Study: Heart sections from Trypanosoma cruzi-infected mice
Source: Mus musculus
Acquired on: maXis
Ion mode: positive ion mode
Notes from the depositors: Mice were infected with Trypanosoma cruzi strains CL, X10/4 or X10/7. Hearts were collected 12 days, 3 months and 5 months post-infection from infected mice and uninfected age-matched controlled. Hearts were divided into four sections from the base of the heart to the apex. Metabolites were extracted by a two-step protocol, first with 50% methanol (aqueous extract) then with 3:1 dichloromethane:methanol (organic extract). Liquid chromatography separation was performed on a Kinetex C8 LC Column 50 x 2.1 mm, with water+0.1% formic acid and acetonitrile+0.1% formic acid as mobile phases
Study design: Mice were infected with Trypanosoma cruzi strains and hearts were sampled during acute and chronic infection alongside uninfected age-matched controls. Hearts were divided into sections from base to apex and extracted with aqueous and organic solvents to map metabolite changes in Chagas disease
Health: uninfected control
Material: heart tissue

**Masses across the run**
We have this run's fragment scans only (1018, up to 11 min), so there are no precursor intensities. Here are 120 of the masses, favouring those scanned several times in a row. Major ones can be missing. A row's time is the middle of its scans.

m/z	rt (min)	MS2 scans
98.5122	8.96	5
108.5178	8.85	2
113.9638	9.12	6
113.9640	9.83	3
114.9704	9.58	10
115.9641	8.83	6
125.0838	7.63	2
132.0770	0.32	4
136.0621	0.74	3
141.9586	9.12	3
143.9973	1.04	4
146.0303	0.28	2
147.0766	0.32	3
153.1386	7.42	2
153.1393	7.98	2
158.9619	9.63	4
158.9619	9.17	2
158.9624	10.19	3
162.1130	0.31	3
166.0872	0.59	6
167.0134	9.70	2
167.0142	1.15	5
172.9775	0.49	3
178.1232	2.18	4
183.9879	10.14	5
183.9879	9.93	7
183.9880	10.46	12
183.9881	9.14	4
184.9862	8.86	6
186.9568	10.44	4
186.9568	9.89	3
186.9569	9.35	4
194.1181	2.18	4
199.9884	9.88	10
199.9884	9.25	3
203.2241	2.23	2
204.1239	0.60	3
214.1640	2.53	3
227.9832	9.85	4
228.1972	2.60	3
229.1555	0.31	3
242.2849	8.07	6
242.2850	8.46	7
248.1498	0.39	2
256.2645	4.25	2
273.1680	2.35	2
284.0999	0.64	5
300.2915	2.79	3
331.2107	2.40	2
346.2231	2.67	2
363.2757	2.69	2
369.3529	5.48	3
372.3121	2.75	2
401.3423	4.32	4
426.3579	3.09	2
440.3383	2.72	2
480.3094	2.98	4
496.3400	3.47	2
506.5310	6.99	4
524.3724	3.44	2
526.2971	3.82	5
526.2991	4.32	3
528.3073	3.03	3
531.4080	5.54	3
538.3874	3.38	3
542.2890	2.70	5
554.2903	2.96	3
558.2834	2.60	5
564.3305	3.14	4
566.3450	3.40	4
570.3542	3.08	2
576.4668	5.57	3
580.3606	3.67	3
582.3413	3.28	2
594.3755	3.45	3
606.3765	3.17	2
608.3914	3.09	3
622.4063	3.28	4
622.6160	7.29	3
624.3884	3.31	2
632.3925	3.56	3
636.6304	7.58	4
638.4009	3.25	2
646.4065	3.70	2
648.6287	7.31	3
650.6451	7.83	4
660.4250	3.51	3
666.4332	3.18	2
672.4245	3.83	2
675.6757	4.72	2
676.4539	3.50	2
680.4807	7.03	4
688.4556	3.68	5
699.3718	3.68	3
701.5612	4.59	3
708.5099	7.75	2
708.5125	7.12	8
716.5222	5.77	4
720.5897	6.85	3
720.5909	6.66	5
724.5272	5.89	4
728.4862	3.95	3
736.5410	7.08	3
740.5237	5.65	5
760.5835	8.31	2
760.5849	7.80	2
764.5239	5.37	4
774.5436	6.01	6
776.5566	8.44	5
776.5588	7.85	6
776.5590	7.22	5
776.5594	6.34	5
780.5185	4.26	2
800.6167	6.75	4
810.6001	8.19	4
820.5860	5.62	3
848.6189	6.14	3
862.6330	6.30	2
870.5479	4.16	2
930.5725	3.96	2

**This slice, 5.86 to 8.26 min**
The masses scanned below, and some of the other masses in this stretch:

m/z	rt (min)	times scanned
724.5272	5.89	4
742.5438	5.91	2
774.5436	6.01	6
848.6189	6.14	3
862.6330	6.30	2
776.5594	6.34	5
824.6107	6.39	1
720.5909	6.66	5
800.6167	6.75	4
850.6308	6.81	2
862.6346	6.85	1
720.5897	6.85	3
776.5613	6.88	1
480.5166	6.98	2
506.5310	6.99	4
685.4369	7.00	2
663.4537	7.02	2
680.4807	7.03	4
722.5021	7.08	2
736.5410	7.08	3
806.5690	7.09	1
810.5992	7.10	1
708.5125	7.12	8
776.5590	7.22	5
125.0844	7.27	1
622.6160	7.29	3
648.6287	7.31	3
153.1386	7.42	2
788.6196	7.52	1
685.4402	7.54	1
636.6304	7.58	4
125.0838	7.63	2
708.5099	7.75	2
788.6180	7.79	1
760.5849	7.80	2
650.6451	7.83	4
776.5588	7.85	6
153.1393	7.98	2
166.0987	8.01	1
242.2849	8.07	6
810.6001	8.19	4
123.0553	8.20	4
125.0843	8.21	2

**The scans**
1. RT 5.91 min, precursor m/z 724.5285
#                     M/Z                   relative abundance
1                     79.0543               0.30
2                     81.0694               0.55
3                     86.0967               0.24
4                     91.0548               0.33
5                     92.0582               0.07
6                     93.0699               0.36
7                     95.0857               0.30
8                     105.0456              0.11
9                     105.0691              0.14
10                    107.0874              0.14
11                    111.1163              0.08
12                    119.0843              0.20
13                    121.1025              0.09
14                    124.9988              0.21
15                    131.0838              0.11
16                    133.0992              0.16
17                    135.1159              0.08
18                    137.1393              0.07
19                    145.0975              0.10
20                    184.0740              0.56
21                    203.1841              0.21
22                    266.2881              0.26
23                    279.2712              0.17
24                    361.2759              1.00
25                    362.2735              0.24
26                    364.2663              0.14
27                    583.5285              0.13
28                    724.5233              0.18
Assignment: Ion formula C41H75NO7P+; adduct and structure open.
Peak formulas, by exact mass: m/z 79.0543 C6H7+; m/z 81.0694 C6H9+; m/z 86.0967 C5H12N+; m/z 91.0548 C7H7+; m/z 93.0699 C7H9+; m/z 95.0857 C7H11+; m/z 105.0691 C8H9+; m/z 111.1163 C8H15+; m/z 119.0843 C9H11+; m/z 135.1159 C10H15+; m/z 724.5233 C41H75NO7P+ (precursor)

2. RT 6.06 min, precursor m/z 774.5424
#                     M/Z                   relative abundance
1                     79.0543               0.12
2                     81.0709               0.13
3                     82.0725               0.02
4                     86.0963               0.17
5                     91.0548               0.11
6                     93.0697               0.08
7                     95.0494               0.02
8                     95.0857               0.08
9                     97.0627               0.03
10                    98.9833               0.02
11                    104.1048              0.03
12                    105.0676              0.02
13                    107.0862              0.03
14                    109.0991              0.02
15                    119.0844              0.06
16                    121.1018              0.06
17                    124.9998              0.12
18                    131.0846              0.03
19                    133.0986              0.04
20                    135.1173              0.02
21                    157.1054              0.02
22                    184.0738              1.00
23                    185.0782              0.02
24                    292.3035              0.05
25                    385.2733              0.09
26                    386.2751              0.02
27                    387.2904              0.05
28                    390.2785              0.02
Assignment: Tentative composition C45H77NO7P+.
Peak formulas, by exact mass: m/z 79.0543 C6H7+; m/z 86.0963 C5H12N+; m/z 91.0548 C7H7+; m/z 93.0697 C7H9+; m/z 95.0857 C7H11+; m/z 119.0844 C9H11+; m/z 121.1018 C9H13+; m/z 387.2904 C25H39O3+

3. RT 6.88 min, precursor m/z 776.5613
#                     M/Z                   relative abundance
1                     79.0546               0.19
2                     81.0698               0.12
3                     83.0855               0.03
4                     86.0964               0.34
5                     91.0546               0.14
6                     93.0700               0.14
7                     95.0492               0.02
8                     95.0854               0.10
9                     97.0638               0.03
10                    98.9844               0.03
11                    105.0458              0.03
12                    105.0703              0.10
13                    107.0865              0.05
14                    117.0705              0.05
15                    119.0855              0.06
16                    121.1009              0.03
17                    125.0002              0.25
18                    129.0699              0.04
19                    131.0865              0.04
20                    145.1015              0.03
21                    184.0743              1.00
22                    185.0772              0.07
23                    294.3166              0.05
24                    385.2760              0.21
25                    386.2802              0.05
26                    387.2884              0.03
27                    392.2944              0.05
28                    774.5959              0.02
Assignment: Tentative composition C45H79NO7P+.
Peak formulas, by exact mass: m/z 79.0546 C6H7+; m/z 81.0698 C6H9+; m/z 86.0964 C5H12N+; m/z 91.0546 C7H7+; m/z 93.0700 C7H9+; m/z 95.0854 C7H11+; m/z 105.0703 C8H9+; m/z 117.0705 C9H9+; m/z 119.0855 C9H11+; m/z 294.3166 C20H40N+

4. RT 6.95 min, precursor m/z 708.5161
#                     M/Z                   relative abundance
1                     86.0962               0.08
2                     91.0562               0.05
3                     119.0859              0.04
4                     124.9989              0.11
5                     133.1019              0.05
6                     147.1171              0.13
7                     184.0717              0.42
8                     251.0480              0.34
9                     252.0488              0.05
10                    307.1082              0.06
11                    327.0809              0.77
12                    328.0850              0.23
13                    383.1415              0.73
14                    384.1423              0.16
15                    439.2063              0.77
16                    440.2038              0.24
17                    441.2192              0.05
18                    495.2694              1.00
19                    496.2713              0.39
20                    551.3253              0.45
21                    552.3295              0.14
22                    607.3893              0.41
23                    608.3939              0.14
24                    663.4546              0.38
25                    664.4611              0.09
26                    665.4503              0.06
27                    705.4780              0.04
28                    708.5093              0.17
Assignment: Tentative formulas, best first: C37H75NO9P+ 0.53. The first would be C37H74NO9P as [M+H]+. Assuming C37H75NO9P+: fragment formulas: 663.4546 C35H68O9P+, 495.2694 C23H44O9P+, 440.2038 C18H35NO9P+, 439.2063 C19H36O9P+, 307.1082 C16H20O4P+, 147.1171 C11H15+, 133.1019 C10H13+, 119.0859 C9H11+, 86.0962 C5H12N+. Mass differences fit C2H7N to 663.4546.

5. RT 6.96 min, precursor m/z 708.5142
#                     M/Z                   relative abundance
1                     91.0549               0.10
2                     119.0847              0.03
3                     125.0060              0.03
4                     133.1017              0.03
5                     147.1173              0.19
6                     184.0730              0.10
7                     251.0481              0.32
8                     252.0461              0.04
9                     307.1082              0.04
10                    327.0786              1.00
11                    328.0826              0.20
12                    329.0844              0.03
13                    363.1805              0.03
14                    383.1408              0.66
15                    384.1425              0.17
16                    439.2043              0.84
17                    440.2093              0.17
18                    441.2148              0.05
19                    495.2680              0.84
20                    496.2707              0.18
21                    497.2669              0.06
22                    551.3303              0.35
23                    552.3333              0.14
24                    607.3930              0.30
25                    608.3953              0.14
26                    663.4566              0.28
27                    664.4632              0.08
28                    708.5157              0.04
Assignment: Mass differences fit C2H7N to 663.4566. Fragments with one fitting formula: 147.1173 C11H15+, 91.0549 C7H7+.

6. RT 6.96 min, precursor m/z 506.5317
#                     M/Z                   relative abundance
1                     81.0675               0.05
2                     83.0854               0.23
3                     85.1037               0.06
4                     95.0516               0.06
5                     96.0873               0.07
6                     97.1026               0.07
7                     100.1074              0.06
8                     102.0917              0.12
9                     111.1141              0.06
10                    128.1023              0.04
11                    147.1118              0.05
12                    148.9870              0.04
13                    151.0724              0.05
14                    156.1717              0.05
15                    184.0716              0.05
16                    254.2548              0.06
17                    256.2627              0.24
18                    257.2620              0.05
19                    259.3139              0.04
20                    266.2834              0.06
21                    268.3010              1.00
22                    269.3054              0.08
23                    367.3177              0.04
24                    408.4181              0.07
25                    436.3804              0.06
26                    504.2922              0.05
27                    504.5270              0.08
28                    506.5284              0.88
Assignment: C34H68NO+; most likely C34H67NO as [M+H]+. No structure assigned. A better scan would help confirm this.
Chance of each structure: 0.31 N-[(Z)-octadec-9-enyl]hexadecanamide, CCCCCCCCC=CCCCCCCCCNC(=O)CCCCCCCCCCCCCCC as [M+H]+; 0.03 N-[(2S,3R)-3-hydroxyoctadecan-2-yl]hexadecanamide, CCCCCCCCCCCCCCCC(=O)NC(C)C(O)CCCCCCCCCCCCCCC as [M+H-H2O]+; 0.66 other
Peak formulas, by exact mass: m/z 83.0854 C6H11+; m/z 102.0917 C5H12NO+; m/z 256.2627 C16H34NO+; m/z 266.2834 C18H36N+; m/z 268.3010 C18H38N+; m/z 408.4181 C27H54NO+; m/z 506.5284 C34H68NO+ (precursor)

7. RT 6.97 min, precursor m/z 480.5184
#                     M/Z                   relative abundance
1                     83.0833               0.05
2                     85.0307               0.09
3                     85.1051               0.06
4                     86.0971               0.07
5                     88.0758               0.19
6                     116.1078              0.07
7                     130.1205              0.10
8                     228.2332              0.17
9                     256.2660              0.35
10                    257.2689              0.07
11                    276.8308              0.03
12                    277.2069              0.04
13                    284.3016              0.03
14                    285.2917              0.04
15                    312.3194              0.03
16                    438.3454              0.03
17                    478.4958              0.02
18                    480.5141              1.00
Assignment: Fragments with one fitting formula: 116.1078 C6H14NO+, 88.0758 C4H10NO+, 86.0971 C5H12N+.

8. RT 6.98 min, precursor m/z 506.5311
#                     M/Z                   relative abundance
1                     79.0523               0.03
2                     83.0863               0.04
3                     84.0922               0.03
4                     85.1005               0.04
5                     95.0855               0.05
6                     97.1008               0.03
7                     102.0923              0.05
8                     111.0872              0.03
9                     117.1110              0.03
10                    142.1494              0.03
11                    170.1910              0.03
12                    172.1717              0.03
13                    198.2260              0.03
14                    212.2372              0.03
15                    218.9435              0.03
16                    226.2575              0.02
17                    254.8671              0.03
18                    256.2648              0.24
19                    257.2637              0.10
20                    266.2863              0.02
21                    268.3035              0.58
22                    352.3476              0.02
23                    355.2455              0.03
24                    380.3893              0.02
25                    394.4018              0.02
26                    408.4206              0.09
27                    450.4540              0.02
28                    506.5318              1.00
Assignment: Tentative composition C34H68NO+.

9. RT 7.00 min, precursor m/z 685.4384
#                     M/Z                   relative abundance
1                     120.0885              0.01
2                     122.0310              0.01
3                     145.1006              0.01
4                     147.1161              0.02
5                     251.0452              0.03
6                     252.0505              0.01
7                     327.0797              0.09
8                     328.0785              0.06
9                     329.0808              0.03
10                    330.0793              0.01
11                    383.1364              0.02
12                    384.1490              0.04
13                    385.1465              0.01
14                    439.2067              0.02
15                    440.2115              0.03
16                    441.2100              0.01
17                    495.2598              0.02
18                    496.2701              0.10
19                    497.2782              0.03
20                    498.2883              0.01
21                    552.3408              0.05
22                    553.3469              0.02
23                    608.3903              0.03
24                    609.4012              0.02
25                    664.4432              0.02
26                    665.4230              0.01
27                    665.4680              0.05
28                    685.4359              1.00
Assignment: Ion formula C42H63NaO4P+; adduct and structure open. This ion alone may not settle the call.

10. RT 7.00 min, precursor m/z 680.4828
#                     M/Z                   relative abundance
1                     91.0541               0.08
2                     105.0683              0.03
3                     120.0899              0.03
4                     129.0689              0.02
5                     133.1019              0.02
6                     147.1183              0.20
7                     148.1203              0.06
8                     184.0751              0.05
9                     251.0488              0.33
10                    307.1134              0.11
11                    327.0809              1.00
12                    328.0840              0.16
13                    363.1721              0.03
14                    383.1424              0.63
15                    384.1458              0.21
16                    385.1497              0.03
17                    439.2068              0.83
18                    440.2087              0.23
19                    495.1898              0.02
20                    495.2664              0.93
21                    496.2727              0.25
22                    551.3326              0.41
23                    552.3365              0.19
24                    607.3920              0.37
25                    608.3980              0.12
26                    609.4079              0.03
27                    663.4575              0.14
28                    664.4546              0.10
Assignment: Tentative composition C42H67NO4P+.

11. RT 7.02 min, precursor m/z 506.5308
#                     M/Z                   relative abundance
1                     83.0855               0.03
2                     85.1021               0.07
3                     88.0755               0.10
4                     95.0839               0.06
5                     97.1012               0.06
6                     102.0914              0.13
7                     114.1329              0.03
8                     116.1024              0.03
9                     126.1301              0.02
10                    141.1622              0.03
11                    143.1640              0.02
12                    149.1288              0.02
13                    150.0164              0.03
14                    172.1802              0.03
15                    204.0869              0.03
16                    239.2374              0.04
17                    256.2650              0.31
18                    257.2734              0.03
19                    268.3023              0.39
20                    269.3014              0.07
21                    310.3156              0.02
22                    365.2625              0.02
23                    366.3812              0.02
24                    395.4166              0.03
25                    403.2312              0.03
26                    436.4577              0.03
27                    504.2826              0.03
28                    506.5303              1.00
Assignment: Tentative composition C34H68NO+. A better scan would help confirm this.

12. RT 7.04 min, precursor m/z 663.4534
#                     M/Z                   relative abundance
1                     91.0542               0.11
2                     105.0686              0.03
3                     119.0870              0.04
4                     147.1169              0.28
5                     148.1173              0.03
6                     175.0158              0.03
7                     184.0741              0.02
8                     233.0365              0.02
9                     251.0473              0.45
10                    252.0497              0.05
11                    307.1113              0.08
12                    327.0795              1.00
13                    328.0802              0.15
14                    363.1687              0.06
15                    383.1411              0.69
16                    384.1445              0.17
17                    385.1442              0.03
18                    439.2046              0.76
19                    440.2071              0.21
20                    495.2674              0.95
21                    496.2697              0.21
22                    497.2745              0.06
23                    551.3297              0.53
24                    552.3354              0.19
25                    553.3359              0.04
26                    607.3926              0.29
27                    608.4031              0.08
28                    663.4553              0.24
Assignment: Level 3: C42H63O4P | [M+H]+ | Tris(2,4-di-tert-butylphenyl)phosphate or isomer | CC(C)(C)c1ccc(OP(=O)(Oc2ccc(C(C)(C)C)cc2C(C)(C)C)Oc2ccc(C(C)(C)C)cc2C(C)(C)C)c(C(C)(C)C)c1.
Peak formulas, by exact mass: m/z 383.1411 C22H24O4P+; m/z 439.2046 C26H32O4P+; m/z 495.2674 C30H40O4P+; m/z 551.3297 C34H48O4P+; m/z 607.3926 C38H56O4P+; m/z 663.4553 C42H64O4P+ (precursor)

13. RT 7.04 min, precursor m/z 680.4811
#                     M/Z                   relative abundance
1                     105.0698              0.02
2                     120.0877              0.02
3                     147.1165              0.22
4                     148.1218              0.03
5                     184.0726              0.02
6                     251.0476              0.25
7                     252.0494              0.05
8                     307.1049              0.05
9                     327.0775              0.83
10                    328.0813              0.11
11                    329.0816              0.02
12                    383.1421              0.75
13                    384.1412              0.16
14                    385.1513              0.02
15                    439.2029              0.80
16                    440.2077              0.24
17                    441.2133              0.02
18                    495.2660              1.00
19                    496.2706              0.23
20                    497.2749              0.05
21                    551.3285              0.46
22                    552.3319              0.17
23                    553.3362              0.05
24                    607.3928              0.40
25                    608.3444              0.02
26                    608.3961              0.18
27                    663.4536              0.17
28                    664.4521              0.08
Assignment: Appears at about the same time as scan 12, and together they fit one molecule, C42H63O4P, as [M+H]+ there and [M+NH4]+ here. Likely Tris(2,4-di-tert-butylphenyl)phosphate, CC(C)(C)c1ccc(OP(=O)(Oc2ccc(C(C)(C)C)cc2C(C)(C)C)Oc2ccc(C(C)(C)C)cc2C(C)(C)C)c(C(C)(C)C)c1 (C42H63O4P, [M+NH4]+).
Chance of each structure for C42H63O4P [M+NH4]+: 0.71 Tris(2,4-di-tert-butylphenyl)phosphate, CC(C)(C)c1ccc(OP(=O)(Oc2ccc(C(C)(C)C)cc2C(C)(C)C)Oc2ccc(C(C)(C)C)cc2C(C)(C)C)c(C(C)(C)C)c1; 0.29 other
Peak formulas, by exact mass: m/z 147.1165 C11H15+; m/z 383.1421 C22H24O4P+; m/z 439.2029 C26H32O4P+; m/z 495.2660 C30H40O4P+; m/z 551.3285 C34H48O4P+; m/z 607.3928 C38H56O4P+; m/z 663.4536 C42H64O4P+; m/z 664.4521 C41H63NO4P+

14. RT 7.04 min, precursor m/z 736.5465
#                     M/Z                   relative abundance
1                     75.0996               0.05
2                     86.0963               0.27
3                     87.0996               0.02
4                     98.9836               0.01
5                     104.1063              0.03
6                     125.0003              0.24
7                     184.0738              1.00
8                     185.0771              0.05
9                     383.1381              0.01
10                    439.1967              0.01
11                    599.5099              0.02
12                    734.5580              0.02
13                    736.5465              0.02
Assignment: Tentatively the lipid PC 31:0;O (C39H78NO9P, [M+H]+).
Peak formulas, by exact mass: m/z 86.0963 C5H12N+; m/z 736.5465 C39H79NO9P+ (precursor)

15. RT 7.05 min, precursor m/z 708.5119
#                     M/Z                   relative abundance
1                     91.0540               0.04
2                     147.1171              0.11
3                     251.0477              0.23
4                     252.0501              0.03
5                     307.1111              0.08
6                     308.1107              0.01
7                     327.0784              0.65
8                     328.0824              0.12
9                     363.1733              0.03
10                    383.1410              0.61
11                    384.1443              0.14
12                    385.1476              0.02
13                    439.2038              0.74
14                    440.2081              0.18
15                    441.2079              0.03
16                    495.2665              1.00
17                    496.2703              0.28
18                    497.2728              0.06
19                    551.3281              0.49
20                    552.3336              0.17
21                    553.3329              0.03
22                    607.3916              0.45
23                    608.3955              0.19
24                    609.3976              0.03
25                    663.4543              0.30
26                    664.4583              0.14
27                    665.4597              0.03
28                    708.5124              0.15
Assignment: Mass differences fit C2H7N to 663.4543. Fragments with one fitting formula: 147.1171 C11H15+.

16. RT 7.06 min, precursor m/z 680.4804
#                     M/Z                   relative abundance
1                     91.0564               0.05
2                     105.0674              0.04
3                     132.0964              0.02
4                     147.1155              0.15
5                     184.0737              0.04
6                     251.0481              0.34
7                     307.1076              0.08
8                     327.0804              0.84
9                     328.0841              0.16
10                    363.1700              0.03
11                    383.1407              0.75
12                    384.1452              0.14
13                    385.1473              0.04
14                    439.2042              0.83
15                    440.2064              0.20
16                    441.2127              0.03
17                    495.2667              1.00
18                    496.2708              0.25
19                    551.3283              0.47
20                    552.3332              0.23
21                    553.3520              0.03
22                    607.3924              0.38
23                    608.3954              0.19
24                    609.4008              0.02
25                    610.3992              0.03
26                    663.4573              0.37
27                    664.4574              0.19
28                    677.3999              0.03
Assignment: Comes out with scan 12, and the two masses fit one molecule, C42H63O4P, as [M+H]+ there and [M+NH4]+ here. Likely Tris(2,4-di-tert-butylphenyl)phosphate, CC(C)(C)c1ccc(OP(=O)(Oc2ccc(C(C)(C)C)cc2C(C)(C)C)Oc2ccc(C(C)(C)C)cc2C(C)(C)C)c(C(C)(C)C)c1 (C42H63O4P, [M+NH4]+).
Chance of each structure for C42H63O4P [M+NH4]+: 0.71 Tris(2,4-di-tert-butylphenyl)phosphate, CC(C)(C)c1ccc(OP(=O)(Oc2ccc(C(C)(C)C)cc2C(C)(C)C)Oc2ccc(C(C)(C)C)cc2C(C)(C)C)c(C(C)(C)C)c1; 0.29 other
Peak formulas, by exact mass: m/z 147.1155 C11H15+; m/z 307.1076 C16H20O4P+; m/z 383.1407 C22H24O4P+; m/z 439.2042 C26H32O4P+; m/z 495.2667 C30H40O4P+; m/z 551.3283 C34H48O4P+; m/z 607.3924 C38H56O4P+; m/z 608.3954 C38H57O4P+•; m/z 664.4574 C42H65O4P+•

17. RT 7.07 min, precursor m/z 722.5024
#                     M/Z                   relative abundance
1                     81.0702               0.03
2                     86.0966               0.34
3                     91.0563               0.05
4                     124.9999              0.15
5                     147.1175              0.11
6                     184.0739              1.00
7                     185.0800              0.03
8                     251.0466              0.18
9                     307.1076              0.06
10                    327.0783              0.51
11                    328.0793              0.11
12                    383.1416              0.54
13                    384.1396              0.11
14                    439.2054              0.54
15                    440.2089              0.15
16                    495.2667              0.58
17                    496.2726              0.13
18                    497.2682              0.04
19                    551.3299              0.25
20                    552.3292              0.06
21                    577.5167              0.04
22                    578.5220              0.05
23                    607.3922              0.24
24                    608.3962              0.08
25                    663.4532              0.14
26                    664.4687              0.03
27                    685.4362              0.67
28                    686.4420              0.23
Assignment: Likely the lipid PC 29:1;O2 (C37H72NO10P, [M+H]+).
Peak formulas, by exact mass: m/z 86.0966 C5H12N+; m/z 147.1175 C11H15+; m/z 251.0466 C12H12O4P+; m/z 307.1076 C16H20O4P+; m/z 439.2054 C19H36O9P+; m/z 551.3299 C27H52O9P+; m/z 552.3292 C26H51NO9P+; m/z 607.3922 C31H60O9P+; m/z 663.4532 C35H68O9P+

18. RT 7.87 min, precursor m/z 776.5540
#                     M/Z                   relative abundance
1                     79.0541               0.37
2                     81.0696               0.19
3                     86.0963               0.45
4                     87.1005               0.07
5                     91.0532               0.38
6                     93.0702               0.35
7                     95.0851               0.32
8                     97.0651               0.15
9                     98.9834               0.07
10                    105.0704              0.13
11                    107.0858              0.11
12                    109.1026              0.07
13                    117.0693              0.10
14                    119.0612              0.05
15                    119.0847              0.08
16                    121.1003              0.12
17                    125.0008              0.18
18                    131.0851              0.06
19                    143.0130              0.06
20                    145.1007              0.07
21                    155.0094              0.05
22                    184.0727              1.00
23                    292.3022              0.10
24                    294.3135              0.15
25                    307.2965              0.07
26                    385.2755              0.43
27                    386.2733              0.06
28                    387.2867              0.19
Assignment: Tentative composition C45H79NO7P+.
Peak formulas, by exact mass: m/z 79.0541 C6H7+; m/z 81.0696 C6H9+; m/z 86.0963 C5H12N+; m/z 91.0532 C7H7+; m/z 93.0702 C7H9+; m/z 95.0851 C7H11+; m/z 97.0651 C6H9O+; m/z 98.9834 H4O4P+; m/z 105.0704 C8H9+; m/z 107.0858 C8H11+; m/z 117.0693 C9H9+; m/z 119.0847 C9H11+; m/z 121.1003 C9H13+; m/z 131.0851 C10H11+; m/z 145.1007 C11H13+; m/z 155.0094 C3H8O5P+; m/z 294.3135 C20H40N+; m/z 307.2965 C21H39O+; m/z 387.2867 C25H39O3+

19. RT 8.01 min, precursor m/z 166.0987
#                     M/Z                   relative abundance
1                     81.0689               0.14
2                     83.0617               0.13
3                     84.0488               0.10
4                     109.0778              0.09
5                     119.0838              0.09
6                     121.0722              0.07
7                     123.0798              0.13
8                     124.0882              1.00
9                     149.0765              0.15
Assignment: Tentative composition C8H12N3O+. A better scan would help confirm this.

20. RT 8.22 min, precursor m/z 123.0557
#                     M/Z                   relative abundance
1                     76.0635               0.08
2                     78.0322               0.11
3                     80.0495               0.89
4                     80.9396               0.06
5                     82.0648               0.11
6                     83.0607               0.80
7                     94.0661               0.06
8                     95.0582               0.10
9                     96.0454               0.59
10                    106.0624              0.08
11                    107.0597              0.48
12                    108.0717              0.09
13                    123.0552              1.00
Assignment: Likely Nicotinamide, NC(=O)c1cccnc1 (C6H6N2O, [M+H]+). Likely class: Pyridines and derivatives. A better scan would help confirm this.
Chance of each structure for C6H6N2O [M+H]+: 0.83 Nicotinamide, NC(=O)c1cccnc1; 0.17 other
Peak formulas, by exact mass: m/z 80.0495 C5H6N+; m/z 123.0552 C6H7N2O+ (precursor)

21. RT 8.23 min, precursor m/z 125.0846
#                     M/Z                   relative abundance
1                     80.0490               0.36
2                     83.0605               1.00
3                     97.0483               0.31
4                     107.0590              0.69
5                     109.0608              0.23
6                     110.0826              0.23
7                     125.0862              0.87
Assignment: Fragments with one fitting formula: 80.0490 C5H6N+.

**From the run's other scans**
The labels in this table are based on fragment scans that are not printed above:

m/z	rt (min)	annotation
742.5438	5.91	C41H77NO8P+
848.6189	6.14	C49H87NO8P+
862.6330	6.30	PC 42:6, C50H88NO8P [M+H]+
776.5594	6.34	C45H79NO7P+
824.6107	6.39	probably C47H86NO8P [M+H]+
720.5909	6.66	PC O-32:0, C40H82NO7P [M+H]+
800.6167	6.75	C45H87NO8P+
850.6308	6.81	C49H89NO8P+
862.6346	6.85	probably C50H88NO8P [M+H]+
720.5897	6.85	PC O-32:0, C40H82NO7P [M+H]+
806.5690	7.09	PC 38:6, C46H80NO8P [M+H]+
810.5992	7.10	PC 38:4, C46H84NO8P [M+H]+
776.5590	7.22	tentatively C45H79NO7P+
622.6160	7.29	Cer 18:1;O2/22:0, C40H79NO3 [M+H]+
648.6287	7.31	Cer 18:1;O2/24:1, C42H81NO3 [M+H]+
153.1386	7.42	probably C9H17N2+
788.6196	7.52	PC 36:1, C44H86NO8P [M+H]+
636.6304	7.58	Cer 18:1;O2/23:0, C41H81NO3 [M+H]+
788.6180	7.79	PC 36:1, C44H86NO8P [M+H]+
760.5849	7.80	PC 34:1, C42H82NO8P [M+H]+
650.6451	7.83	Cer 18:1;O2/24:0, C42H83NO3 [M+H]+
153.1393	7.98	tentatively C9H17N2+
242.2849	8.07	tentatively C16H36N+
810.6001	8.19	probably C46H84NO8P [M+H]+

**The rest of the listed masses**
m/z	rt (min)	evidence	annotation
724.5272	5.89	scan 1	C41H75NO7P+
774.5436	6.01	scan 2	tentatively C45H77NO7P+
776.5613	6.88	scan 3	tentatively C45H79NO7P+
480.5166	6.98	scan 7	unassigned
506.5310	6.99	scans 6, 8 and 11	probably C34H67NO [M+H]+
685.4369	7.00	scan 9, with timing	probably [M+Na]+ of the molecule that gives 680.4807 (likely Tris(2,4-di-tert-butylphenyl)phosphate), usually a lab contaminant
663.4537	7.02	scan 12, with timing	probably [M+H]+ of the molecule that gives 680.4807 (likely Tris(2,4-di-tert-butylphenyl)phosphate), usually a lab contaminant
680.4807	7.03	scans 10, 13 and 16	likely Tris(2,4-di-tert-butylphenyl)phosphate, C42H63O4P [M+NH4]+, usually a lab contaminant
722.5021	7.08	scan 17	likely PC 29:1;O2, C37H72NO10P [M+H]+
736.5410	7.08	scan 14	tentatively PC 31:0;O, C39H78NO9P [M+H]+
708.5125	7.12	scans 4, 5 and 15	unassigned
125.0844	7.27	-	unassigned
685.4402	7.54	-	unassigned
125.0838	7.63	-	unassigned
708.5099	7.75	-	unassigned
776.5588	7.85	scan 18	tentatively C45H79NO7P+
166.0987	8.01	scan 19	tentatively C8H12N3O+
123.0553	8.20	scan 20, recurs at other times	likely Nicotinamide, C6H6N2O [M+H]+ (perhaps background, or a peak's tail)
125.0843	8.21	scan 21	unassigned

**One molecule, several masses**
- At 7.03 min, 3 masses probably come from one molecule, likely Tris(2,4-di-tert-butylphenyl)phosphate (C42H63O4P), usually a lab contaminant: 680.4807 [M+NH4]+, 663.4537 [M+H]+ and 685.4369 [M+Na]+.